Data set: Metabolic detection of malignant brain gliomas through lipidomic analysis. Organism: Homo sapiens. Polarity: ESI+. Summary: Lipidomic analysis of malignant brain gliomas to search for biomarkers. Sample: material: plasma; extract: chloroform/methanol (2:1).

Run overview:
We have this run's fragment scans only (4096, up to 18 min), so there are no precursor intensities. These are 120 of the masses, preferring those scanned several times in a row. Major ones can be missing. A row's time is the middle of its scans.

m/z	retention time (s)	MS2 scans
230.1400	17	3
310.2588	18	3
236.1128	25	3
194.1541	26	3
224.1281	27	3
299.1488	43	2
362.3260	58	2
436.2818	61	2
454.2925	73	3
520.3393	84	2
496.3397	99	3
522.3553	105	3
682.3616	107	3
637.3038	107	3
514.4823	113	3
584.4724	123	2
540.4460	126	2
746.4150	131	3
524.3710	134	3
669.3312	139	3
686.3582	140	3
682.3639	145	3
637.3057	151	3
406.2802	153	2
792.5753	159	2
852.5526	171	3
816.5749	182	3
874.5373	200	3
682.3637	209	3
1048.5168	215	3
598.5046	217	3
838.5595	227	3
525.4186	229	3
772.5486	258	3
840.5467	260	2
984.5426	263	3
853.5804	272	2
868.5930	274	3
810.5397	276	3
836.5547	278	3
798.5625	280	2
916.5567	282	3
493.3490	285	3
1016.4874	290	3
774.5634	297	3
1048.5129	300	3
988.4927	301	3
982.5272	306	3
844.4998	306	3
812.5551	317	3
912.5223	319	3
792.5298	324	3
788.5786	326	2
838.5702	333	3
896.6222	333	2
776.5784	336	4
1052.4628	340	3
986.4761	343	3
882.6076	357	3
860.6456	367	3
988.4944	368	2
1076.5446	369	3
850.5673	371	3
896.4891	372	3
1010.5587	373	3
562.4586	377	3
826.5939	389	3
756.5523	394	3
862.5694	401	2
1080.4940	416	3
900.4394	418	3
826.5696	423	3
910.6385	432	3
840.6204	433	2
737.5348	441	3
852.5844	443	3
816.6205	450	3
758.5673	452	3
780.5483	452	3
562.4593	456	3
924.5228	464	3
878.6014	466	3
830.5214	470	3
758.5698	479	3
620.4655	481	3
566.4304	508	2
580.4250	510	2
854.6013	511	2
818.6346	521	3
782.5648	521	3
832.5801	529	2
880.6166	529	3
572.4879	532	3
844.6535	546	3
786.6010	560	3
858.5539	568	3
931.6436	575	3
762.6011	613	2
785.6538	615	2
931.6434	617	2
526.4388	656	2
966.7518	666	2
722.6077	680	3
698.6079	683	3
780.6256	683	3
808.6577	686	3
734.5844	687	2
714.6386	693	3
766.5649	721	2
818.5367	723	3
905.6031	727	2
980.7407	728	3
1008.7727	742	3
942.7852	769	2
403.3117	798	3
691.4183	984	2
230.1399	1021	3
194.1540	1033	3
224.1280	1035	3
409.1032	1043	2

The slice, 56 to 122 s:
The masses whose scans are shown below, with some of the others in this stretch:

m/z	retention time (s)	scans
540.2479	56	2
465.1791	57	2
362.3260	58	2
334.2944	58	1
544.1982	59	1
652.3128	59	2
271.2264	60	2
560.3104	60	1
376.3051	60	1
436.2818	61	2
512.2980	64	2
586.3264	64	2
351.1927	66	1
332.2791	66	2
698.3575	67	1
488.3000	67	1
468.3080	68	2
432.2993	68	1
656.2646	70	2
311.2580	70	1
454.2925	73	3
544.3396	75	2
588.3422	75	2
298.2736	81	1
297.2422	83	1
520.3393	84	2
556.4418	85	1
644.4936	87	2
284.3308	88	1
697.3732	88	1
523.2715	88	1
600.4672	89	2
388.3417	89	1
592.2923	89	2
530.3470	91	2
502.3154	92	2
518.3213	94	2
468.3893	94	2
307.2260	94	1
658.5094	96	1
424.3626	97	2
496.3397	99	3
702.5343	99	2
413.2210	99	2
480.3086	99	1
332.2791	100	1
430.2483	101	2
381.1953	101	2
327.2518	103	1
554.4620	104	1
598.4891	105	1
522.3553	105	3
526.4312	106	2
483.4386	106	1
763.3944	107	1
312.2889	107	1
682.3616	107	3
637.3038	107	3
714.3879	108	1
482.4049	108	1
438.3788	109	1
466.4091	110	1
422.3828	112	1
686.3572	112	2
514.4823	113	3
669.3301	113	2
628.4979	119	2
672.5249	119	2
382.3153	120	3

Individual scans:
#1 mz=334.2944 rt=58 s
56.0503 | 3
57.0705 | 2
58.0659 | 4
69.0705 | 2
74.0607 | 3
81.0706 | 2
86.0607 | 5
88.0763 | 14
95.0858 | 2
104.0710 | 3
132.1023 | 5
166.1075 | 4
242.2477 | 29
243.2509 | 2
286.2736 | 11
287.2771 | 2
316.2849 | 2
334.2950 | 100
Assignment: Ion C18H40NO4+, likely [M+H]+ of C18H39NO4; structure open. Likely class: Organonitrogen compounds.
Peak formulas, by exact mass:
  m/z 56.0503 C3H6N+
  m/z 57.0705 C4H9+
  m/z 58.0659 C3H8N+
  m/z 69.0705 C5H9+
  m/z 74.0607 C3H8NO+
  m/z 81.0706 C6H9+
  m/z 86.0607 C4H8NO+
  m/z 88.0763 C4H10NO+
  m/z 95.0858 C7H11+
  m/z 104.0710 C4H10NO2+
  m/z 132.1023 C6H14NO2+
  m/z 166.1075 C6H16NO4+ (loss of C12H24)
  m/z 242.2477 C15H32NO+ (loss of C3H8O3)
  m/z 286.2736 C17H36NO2+ (loss of CH4O2)
  m/z 316.2849 C18H38NO3+ (loss of H2O)
  m/z 334.2950 C18H40NO4+ precursor
Possible structures for C18H39NO4 [M+H]+ (probability):
  CCCCCCCCCCCC[N+]([O-])(CCO)CCOCCO (in silico): 12%
  3-[2,3-dihydroxypropyl(dodecyl)amino]propane-1,2-diol, CCCCCCCCCCCCN(CC(O)CO)CC(O)CO: 11%
  not listed: 77%

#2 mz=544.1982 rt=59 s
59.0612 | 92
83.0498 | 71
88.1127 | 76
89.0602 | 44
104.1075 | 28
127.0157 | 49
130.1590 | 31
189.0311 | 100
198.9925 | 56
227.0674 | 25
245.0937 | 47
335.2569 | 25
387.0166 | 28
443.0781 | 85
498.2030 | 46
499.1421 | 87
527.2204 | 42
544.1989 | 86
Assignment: Precursor loses C2H7N to 499.1421. Small ions: 130.1590 C8H20N+, 104.1075 C5H14NO+, 89.0602 C4H9O2+, 88.1127 C5H14N+, 59.0612 C2H7N2+. Often a marker: 104.1075 (choline), 89.0602 (polyethylene glycol unit); isomers are possible. Formula: undetermined. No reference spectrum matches.

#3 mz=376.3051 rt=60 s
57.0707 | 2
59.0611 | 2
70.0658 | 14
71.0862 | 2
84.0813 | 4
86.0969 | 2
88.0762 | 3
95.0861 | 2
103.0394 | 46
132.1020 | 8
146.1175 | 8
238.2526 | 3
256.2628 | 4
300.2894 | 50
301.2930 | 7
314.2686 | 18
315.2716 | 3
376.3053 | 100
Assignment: Tentative composition C20H42NO5+.
Peak formulas, by exact mass:
  m/z 57.0707 C4H9+
  m/z 70.0658 C4H8N+
  m/z 84.0813 C5H10N+
  m/z 86.0969 C5H12N+
  m/z 88.0762 C4H10NO+
  m/z 103.0394 C4H7O3+
  m/z 132.1020 C6H14NO2+
  m/z 146.1175 C7H16NO2+
  m/z 238.2526 C16H32N+ (loss of C4H10O5)
  m/z 256.2628 C16H34NO+ (loss of C4H8O4)
  m/z 300.2894 C18H38NO2+ (loss of C2H4O3)
  m/z 314.2686 C18H36NO3+ (loss of C2H6O2)
  m/z 376.3053 C20H42NO5+ precursor

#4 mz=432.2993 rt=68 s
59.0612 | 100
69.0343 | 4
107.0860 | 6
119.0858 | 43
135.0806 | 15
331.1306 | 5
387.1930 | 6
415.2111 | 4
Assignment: Small ions: 119.0858 C9H11+, 107.0860 C8H11+, 59.0612 C2H7N2+. Formula: undetermined. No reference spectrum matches.

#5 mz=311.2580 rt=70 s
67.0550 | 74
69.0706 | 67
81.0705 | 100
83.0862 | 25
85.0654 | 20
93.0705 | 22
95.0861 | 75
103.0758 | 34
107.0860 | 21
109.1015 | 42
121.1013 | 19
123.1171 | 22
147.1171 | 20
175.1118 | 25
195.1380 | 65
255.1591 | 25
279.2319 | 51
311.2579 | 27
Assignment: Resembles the [M+H]+ spectrum of FA 18:3 methyl ester (m/z 293.2475); the precursor differs by +H2O. Ion formula C19H35O3+. The scaffold is a hypothesis.
Peak formulas, by exact mass:
  m/z 67.0550 C5H7+
  m/z 69.0706 C5H9+
  m/z 81.0705 C6H9+
  m/z 83.0862 C6H11+
  m/z 85.0654 C5H9O+
  m/z 93.0705 C7H9+
  m/z 95.0861 C7H11+
  m/z 103.0758 C5H11O2+
  m/z 107.0860 C8H11+
  m/z 109.1015 C8H13+
  m/z 121.1013 C9H13+ (loss of C10H22O3)
  m/z 123.1171 C9H15+ (loss of C10H20O3)
  m/z 147.1171 C11H15+
  m/z 195.1380 C12H19O2+ (loss of C7H16O)
  m/z 279.2319 C18H31O2+ (loss of CH4O)
  m/z 311.2579 C19H35O3+ precursor

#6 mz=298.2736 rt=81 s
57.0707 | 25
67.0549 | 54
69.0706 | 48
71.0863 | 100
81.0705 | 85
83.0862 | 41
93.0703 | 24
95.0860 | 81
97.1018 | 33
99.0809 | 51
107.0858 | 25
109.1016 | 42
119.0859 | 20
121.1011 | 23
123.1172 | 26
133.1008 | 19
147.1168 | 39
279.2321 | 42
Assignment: Ion formula C18H36NO2+; adduct and structure open.
Peak formulas, by exact mass:
  m/z 57.0707 C4H9+
  m/z 67.0549 C5H7+
  m/z 69.0706 C5H9+
  m/z 71.0863 C5H11+
  m/z 81.0705 C6H9+
  m/z 83.0862 C6H11+
  m/z 93.0703 C7H9+
  m/z 95.0860 C7H11+
  m/z 97.1018 C7H13+
  m/z 99.0809 C6H11O+ (loss of C12H25NO)
  m/z 107.0858 C8H11+
  m/z 109.1016 C8H13+ (loss of C10H23NO2)
  m/z 119.0859 C9H11+
  m/z 121.1011 C9H13+
  m/z 123.1172 C9H15+ (loss of C9H21NO2)
  m/z 133.1008 C10H13+
  m/z 147.1168 C11H15+

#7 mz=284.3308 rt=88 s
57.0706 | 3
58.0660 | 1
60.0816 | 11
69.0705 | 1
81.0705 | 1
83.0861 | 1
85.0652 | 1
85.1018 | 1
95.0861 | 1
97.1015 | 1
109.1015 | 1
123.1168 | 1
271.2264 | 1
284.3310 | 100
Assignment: Ion formula C19H42N+; adduct and structure open. Likely class: Organonitrogen compounds.
Peak formulas, by exact mass:
  m/z 57.0706 C4H9+
  m/z 58.0660 C3H8N+
  m/z 60.0816 C3H10N+
  m/z 69.0705 C5H9+
  m/z 83.0861 C6H11+
  m/z 85.1018 C6H13+ (loss of C13H29N)
  m/z 97.1015 C7H13+
  m/z 284.3310 C19H42N+ precursor

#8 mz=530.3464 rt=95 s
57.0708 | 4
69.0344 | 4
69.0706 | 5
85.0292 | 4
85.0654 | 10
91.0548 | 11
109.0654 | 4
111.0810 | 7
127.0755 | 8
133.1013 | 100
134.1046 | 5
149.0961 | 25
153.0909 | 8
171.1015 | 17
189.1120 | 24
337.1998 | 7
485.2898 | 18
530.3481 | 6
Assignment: Ion C31H48NO6+, likely [M+NH4]+ of C31H44O6; structure open. Likely class: Benzene and substituted derivatives.
Peak formulas, by exact mass:
  m/z 57.0708 C4H9+
  m/z 69.0706 C5H9+
  m/z 85.0654 C5H9O+
  m/z 91.0548 C7H7+
  m/z 111.0810 C7H11O+
  m/z 127.0755 C7H11O2+
  m/z 133.1013 C10H13+
  m/z 149.0961 C10H13O+
  m/z 153.0909 C9H13O2+
  m/z 171.1015 C9H15O3+
  m/z 189.1120 C9H17O4+
  m/z 337.1998 C19H29O5+ (loss of C12H19NO)
  m/z 485.2898 C29H41O6+ (loss of C2H7N)
  m/z 530.3481 C31H48NO6+ precursor

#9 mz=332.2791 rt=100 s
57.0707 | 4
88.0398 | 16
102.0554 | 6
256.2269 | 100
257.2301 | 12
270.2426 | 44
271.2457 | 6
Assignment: Ion C18H38NO4+, likely [M+H]+ of C18H37NO4; structure open. Likely class: Carboxylic acids and derivatives.
Peak formulas, by exact mass:
  m/z 88.0398 C3H6NO2+
  m/z 102.0554 C4H8NO2+
  m/z 256.2269 C15H30NO2+ (loss of C3H8O2)
  m/z 270.2426 C16H32NO2+ (loss of C2H6O2)

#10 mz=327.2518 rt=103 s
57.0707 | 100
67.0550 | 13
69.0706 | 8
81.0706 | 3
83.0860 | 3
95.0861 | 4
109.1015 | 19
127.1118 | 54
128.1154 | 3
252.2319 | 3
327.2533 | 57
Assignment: Tentative composition C19H35O4+.
Peak formulas, by exact mass:
  m/z 57.0707 C4H9+
  m/z 67.0550 C5H7+
  m/z 69.0706 C5H9+
  m/z 95.0861 C7H11+
  m/z 109.1015 C8H13+
  m/z 127.1118 C8H15O+
  m/z 327.2533 C19H35O4+ precursor

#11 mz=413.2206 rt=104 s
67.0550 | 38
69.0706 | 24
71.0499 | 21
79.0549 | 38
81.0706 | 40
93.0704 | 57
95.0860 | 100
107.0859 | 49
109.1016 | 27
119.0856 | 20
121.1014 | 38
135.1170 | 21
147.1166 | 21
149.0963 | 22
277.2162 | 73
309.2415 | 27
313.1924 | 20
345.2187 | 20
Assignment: Small ions: 135.1170 C10H15+, 121.1014 C9H13+, 119.0856 C9H11+, 109.1016 C8H13+, 107.0859 C8H11+, 95.0860 C7H11+, 93.0704 C7H9+, 81.0706 C6H9+, 79.0549 C6H7+, 71.0499 C4H7O+, 69.0706 C5H9+, 67.0550 C5H7+. Formula: undetermined. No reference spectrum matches.

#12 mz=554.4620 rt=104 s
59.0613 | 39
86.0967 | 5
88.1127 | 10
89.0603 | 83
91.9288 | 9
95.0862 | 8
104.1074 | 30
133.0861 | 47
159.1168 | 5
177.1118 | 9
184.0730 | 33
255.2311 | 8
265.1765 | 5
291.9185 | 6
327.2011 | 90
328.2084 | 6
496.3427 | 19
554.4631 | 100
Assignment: Small ions: 159.1168 C12H15+, 104.1074 C5H14NO+, 95.0862 C7H11+, 89.0603 C4H9O2+, 88.1127 C5H14N+, 86.0967 C5H12N+, 59.0613 C2H7N2+. Often a marker: 104.1074 (choline), 89.0603 (polyethylene glycol unit); isomers are possible. Formula: undetermined. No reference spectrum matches.

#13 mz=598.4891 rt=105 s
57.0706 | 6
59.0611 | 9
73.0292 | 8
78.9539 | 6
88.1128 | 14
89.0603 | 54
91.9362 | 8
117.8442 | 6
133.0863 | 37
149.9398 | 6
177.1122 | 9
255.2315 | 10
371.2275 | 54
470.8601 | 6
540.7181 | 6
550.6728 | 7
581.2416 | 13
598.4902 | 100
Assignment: Tentative composition C31H68NO9+.
Peak formulas, by exact mass:
  m/z 57.0706 C4H9+
  m/z 73.0292 C3H5O2+
  m/z 255.2315 C16H31O2+
  m/z 371.2275 C16H35O9+
  m/z 598.4902 C31H68NO9+ precursor

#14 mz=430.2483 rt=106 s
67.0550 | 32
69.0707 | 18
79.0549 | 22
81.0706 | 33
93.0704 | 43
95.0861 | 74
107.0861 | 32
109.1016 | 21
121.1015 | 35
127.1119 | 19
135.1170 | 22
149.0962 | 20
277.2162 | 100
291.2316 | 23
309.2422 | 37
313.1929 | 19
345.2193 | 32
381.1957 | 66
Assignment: Small ions: 135.1170 C10H15+, 121.1015 C9H13+, 109.1016 C8H13+, 107.0861 C8H11+, 95.0861 C7H11+, 93.0704 C7H9+, 81.0706 C6H9+, 79.0549 C6H7+, 69.0707 C5H9+, 67.0550 C5H7+. Ranked ion formulas (unconfirmed): C27H32N3O2+, score 0.28. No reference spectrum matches.

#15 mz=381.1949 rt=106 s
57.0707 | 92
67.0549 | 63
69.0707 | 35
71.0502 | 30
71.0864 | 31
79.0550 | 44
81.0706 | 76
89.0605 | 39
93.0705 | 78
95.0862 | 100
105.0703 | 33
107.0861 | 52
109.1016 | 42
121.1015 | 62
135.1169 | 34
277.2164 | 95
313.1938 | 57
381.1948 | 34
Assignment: Small ions: 135.1169 C10H15+, 121.1015 C9H13+, 109.1016 C8H13+, 107.0861 C8H11+, 105.0703 C8H9+, 95.0862 C7H11+, 93.0705 C7H9+, 89.0605 C4H9O2+, 81.0706 C6H9+, 79.0550 C6H7+, 71.0864 C5H11+, 71.0502 C4H7O+, 69.0707 C5H9+, 67.0549 C5H7+, 57.0707 C4H9+. Often a marker: 89.0605 (polyethylene glycol unit); isomers are possible. Formula: undetermined. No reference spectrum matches.

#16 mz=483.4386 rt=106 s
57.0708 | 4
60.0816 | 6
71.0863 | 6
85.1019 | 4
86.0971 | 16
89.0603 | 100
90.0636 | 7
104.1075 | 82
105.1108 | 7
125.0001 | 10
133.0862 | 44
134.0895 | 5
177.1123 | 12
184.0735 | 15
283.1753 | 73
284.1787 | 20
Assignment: Small ions: 104.1075 C5H14NO+, 89.0603 C4H9O2+, 86.0971 C5H12N+, 71.0863 C5H11+, 60.0816 C3H10N+. Often a marker: 104.1075 (choline), 89.0603 (polyethylene glycol unit); isomers are possible. Formula: undetermined. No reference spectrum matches.

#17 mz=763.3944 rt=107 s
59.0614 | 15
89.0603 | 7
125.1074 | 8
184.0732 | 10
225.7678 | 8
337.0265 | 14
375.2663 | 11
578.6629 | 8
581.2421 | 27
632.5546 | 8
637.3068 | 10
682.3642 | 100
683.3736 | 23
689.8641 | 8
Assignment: Small ions: 125.1074 C7H13N2+, 89.0603 C4H9O2+, 59.0614 C2H7N2+. Formula: undetermined. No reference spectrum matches.

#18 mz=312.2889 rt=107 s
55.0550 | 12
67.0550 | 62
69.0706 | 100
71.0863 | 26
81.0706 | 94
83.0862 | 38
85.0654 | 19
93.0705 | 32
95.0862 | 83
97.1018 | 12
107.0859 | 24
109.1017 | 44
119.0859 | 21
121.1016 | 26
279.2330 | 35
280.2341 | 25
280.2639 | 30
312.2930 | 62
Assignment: Ion formula C19H38NO2+; adduct and structure open.
Peak formulas, by exact mass:
  m/z 55.0550 C4H7+
  m/z 67.0550 C5H7+
  m/z 69.0706 C5H9+
  m/z 71.0863 C5H11+
  m/z 81.0706 C6H9+
  m/z 83.0862 C6H11+
  m/z 85.0654 C5H9O+
  m/z 93.0705 C7H9+
  m/z 95.0862 C7H11+
  m/z 97.1018 C7H13+
  m/z 107.0859 C8H11+
  m/z 109.1017 C8H13+
  m/z 119.0859 C9H11+
  m/z 121.1016 C9H13+
  m/z 280.2639 C18H34NO+ (loss of CH4O)
  m/z 312.2930 C19H38NO2+ precursor
Possible structures for C19H37NO2 [M+H]+ (probability):
  methyl 8-(5-hexylpyrrolidin-2-yl)octanoate, CCCCCCC1CCC(CCCCCCCC(=O)OC)N1: 15%
  COC(=O)CCCCCCCC=CCCCCCCCCN (in silico): 8%
  not listed: 77%

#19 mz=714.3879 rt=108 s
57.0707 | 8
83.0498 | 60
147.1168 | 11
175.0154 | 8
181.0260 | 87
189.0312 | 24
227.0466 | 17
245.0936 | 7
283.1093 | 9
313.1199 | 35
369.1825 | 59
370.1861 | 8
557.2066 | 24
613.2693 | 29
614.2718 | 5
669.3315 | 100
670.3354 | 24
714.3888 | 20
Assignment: Precursor loses C2H7N to 669.3315. Small ions: 147.1168 C11H15+, 57.0707 C4H9+. Formula: undetermined. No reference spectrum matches.

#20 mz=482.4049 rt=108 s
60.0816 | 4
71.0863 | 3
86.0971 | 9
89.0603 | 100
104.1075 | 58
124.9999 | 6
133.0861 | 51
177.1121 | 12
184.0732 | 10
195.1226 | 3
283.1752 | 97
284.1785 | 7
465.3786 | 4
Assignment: Tentative composition C25H56NO7+.
Peak formulas, by exact mass:
  m/z 283.1752 C12H27O7+ (loss of C13H29N)

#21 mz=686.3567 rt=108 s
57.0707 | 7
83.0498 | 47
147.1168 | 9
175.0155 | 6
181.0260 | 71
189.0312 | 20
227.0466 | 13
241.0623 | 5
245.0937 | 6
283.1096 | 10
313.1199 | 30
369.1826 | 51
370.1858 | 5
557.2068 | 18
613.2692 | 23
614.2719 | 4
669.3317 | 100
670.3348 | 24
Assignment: Ion C34H58NO9P2+, likely [M+NH4]+ of C34H54O9P2; structure open.
Peak formulas, by exact mass:
  m/z 57.0707 C4H9+
  m/z 83.0498 C5H7O+
  m/z 147.1168 C11H15+
  m/z 175.0155 C6H8O4P+
  m/z 181.0260 C5H10O5P+
  m/z 189.0312 C7H10O4P+
  m/z 227.0466 C10H12O4P+
  m/z 241.0623 C11H14O4P+
  m/z 245.0937 C11H18O4P+
  m/z 283.1096 C14H20O4P+
  m/z 313.1199 C15H22O5P+
  m/z 369.1826 C19H30O5P+
  m/z 557.2068 C26H39O9P2+ (loss of C8H19N)
  m/z 613.2692 C30H47O9P2+ (loss of C4H11N)
  m/z 669.3317 C34H55O9P2+ (loss of NH3)

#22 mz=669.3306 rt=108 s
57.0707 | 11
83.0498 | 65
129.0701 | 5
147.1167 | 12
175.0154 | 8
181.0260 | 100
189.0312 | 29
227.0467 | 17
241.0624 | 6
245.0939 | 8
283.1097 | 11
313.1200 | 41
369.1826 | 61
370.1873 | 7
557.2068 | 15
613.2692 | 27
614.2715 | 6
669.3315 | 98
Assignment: Comes out with scan 21, and the two masses fit one molecule, C34H54O9P2, as [M+NH4]+ there and [M+H]+ here. That would make the ion C34H55O9P2+.
Peak formulas, by exact mass:
  m/z 57.0707 C4H9+
  m/z 83.0498 C5H7O+
  m/z 129.0701 C10H9+
  m/z 147.1167 C11H15+
  m/z 175.0154 C6H8O4P+
  m/z 181.0260 C5H10O5P+
  m/z 189.0312 C7H10O4P+
  m/z 227.0467 C10H12O4P+
  m/z 241.0624 C11H14O4P+
  m/z 245.0939 C11H18O4P+
  m/z 283.1097 C14H20O4P+
  m/z 313.1200 C15H22O5P+
  m/z 369.1826 C19H30O5P+
  m/z 557.2068 C26H39O9P2+ (loss of C8H16)
  m/z 613.2692 C30H47O9P2+ (loss of C4H8)
  m/z 669.3315 C34H55O9P2+ precursor
Possible structures for C34H54O9P2 [M+H]+ (probability):
  COP(=O)(OCC1(CO)COP(=O)(Oc2ccc(C(C)(C)C)cc2C(C)(C)C)OC1)Oc1ccc(C(C)(C)C)cc1C(C)(C)C (in silico): 19%
  not listed: 81%

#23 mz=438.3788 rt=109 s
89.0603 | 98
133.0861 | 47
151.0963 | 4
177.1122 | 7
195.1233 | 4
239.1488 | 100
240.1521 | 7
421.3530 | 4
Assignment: Ion C23H52NO6+, likely [M+NH4]+ of C23H48O6; structure open. Likely class: Organooxygen compounds.
Peak formulas, by exact mass:
  m/z 151.0963 C6H15O4+
  m/z 239.1488 C10H23O6+ (loss of C13H29N)
Possible structures for C23H48O6 [M+NH4]+ (probability):
  2-[2-[2-[2-(2-tridecoxyethoxy)ethoxy]ethoxy]ethoxy]ethanol, CCCCCCCCCCCCCOCCOCCOCCOCCOCCO: 20%
  CCCCCCCCCCCC(C)OCCOCCOCCOCCOCCO (in silico): 11%
  not listed: 69%

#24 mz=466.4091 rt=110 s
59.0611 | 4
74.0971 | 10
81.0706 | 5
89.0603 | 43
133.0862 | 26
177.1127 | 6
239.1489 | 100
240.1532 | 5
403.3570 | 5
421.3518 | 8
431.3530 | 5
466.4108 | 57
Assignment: Ion C25H56NO6+, likely [M+NH4]+ of C25H52O6; structure open.
Peak formulas, by exact mass:
  m/z 81.0706 C6H9+
  m/z 239.1489 C10H23O6+
  m/z 421.3518 C23H49O6+ (loss of C2H7N)
  m/z 466.4108 C25H56NO6+ precursor
Possible structures for C25H52O6 [M+NH4]+ (probability):
  CCCCCCCCCCCCCCCOCCOCCOCCOCCOCCO: 29%
  CCCCCCCCCCCCCC(C)OCCOCCOCCOCCOCCO (in silico): 6%
  not listed: 65%

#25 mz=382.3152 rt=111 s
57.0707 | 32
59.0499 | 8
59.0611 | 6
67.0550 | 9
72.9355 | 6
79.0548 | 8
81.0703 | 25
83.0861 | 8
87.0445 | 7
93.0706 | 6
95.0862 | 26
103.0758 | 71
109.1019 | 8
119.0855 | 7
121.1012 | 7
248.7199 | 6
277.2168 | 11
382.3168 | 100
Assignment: Small ions: 121.1012 C9H13+, 119.0855 C9H11+, 109.1019 C8H13+, 95.0862 C7H11+, 93.0706 C7H9+, 87.0445 C4H7O2+, 83.0861 C6H11+, 81.0703 C6H9+, 79.0548 C6H7+, 67.0550 C5H7+, 59.0611 C2H7N2+, 59.0499 C3H7O+, 57.0707 C4H9+. Formula: undetermined. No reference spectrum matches.

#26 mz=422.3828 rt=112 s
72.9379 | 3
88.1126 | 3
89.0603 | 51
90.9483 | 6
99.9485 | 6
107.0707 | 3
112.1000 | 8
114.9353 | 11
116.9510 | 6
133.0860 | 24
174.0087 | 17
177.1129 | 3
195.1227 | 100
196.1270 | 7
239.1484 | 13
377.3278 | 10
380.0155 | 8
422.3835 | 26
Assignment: Ion C23H52NO5+, likely [M+NH4]+ of C23H48O5; structure open.
Peak formulas, by exact mass:
  m/z 195.1227 C8H19O5+
  m/z 377.3278 C21H45O5+ (loss of C2H7N)
  m/z 422.3835 C23H52NO5+ precursor
Possible structures for C23H48O5 [M+NH4]+ (probability):
  2-[2-[2-(2-pentadecoxyethoxy)ethoxy]ethoxy]ethanol, CCCCCCCCCCCCCCCOCCOCCOCCOCCO: 23%
  not listed: 77%

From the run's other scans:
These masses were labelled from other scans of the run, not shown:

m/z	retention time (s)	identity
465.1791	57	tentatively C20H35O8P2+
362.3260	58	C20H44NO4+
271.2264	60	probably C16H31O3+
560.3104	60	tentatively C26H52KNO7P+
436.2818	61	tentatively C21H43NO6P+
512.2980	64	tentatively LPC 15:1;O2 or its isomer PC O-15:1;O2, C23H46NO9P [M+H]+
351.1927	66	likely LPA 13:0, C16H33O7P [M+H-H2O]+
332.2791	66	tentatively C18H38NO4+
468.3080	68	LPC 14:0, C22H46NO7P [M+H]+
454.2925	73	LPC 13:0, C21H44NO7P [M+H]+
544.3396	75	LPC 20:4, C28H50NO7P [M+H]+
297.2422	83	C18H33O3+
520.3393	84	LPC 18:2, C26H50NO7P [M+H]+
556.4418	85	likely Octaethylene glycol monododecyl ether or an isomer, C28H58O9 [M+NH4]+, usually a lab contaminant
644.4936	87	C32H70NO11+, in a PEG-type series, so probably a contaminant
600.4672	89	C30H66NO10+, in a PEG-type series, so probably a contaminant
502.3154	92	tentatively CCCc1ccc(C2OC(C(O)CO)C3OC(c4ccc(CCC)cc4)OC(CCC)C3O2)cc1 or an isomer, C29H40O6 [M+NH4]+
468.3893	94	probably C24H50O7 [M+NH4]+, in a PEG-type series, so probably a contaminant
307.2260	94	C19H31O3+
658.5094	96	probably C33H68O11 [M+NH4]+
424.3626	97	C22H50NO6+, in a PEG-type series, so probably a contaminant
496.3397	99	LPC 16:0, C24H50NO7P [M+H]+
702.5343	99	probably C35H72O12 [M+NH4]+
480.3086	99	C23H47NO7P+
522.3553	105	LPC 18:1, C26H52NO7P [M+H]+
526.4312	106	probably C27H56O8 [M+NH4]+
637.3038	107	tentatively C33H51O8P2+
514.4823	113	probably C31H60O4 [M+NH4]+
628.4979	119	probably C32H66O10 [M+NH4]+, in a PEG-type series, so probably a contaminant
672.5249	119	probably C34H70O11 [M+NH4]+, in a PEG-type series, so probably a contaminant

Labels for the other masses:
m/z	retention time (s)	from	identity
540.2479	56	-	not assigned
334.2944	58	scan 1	probably C18H39NO4 [M+H]+
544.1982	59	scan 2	not assigned
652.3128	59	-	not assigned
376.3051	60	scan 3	tentatively C20H42NO5+
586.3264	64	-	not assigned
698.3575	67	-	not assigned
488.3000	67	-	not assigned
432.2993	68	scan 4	not assigned
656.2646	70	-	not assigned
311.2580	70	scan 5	C19H35O3+
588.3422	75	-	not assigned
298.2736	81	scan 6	C18H36NO2+
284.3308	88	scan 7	C19H42N+
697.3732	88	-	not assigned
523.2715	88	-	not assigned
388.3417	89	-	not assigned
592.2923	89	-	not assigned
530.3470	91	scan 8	probably C31H44O6 [M+NH4]+
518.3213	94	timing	probably [M+Na]+ of the molecule that gives 496.3397 (LPC 16:0)
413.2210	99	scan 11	not assigned
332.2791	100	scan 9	probably C18H37NO4 [M+H]+
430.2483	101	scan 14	not assigned
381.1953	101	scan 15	not assigned
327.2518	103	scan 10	tentatively C19H35O4+
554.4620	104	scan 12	not assigned
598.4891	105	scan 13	tentatively C31H68NO9+
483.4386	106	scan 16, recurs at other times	not assigned (perhaps background, or a peak's tail)
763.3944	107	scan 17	not assigned
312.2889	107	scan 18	C19H38NO2+
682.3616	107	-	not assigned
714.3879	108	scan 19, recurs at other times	not assigned (perhaps background, or a peak's tail)
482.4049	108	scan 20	tentatively C25H56NO7+
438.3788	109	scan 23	probably C23H48O6 [M+NH4]+
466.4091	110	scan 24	probably C25H52O6 [M+NH4]+
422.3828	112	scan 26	probably C23H48O5 [M+NH4]+
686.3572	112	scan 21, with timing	probably [M+NH4]+ of the molecule that gives 669.3301 (C34H54O9P2)
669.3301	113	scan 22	probably C34H54O9P2 [M+H]+
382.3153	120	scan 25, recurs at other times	not assigned (perhaps background, or a peak's tail)

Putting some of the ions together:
- At 99 s, 2 masses probably come from one molecule, LPC 16:0 (C24H50NO7P): 496.3397 [M+H]+ and 518.3213 [M+Na]+.
- At 113 s, 2 masses probably come from one molecule, C34H54O9P2: 669.3301 [M+H]+ and 686.3572 [M+NH4]+.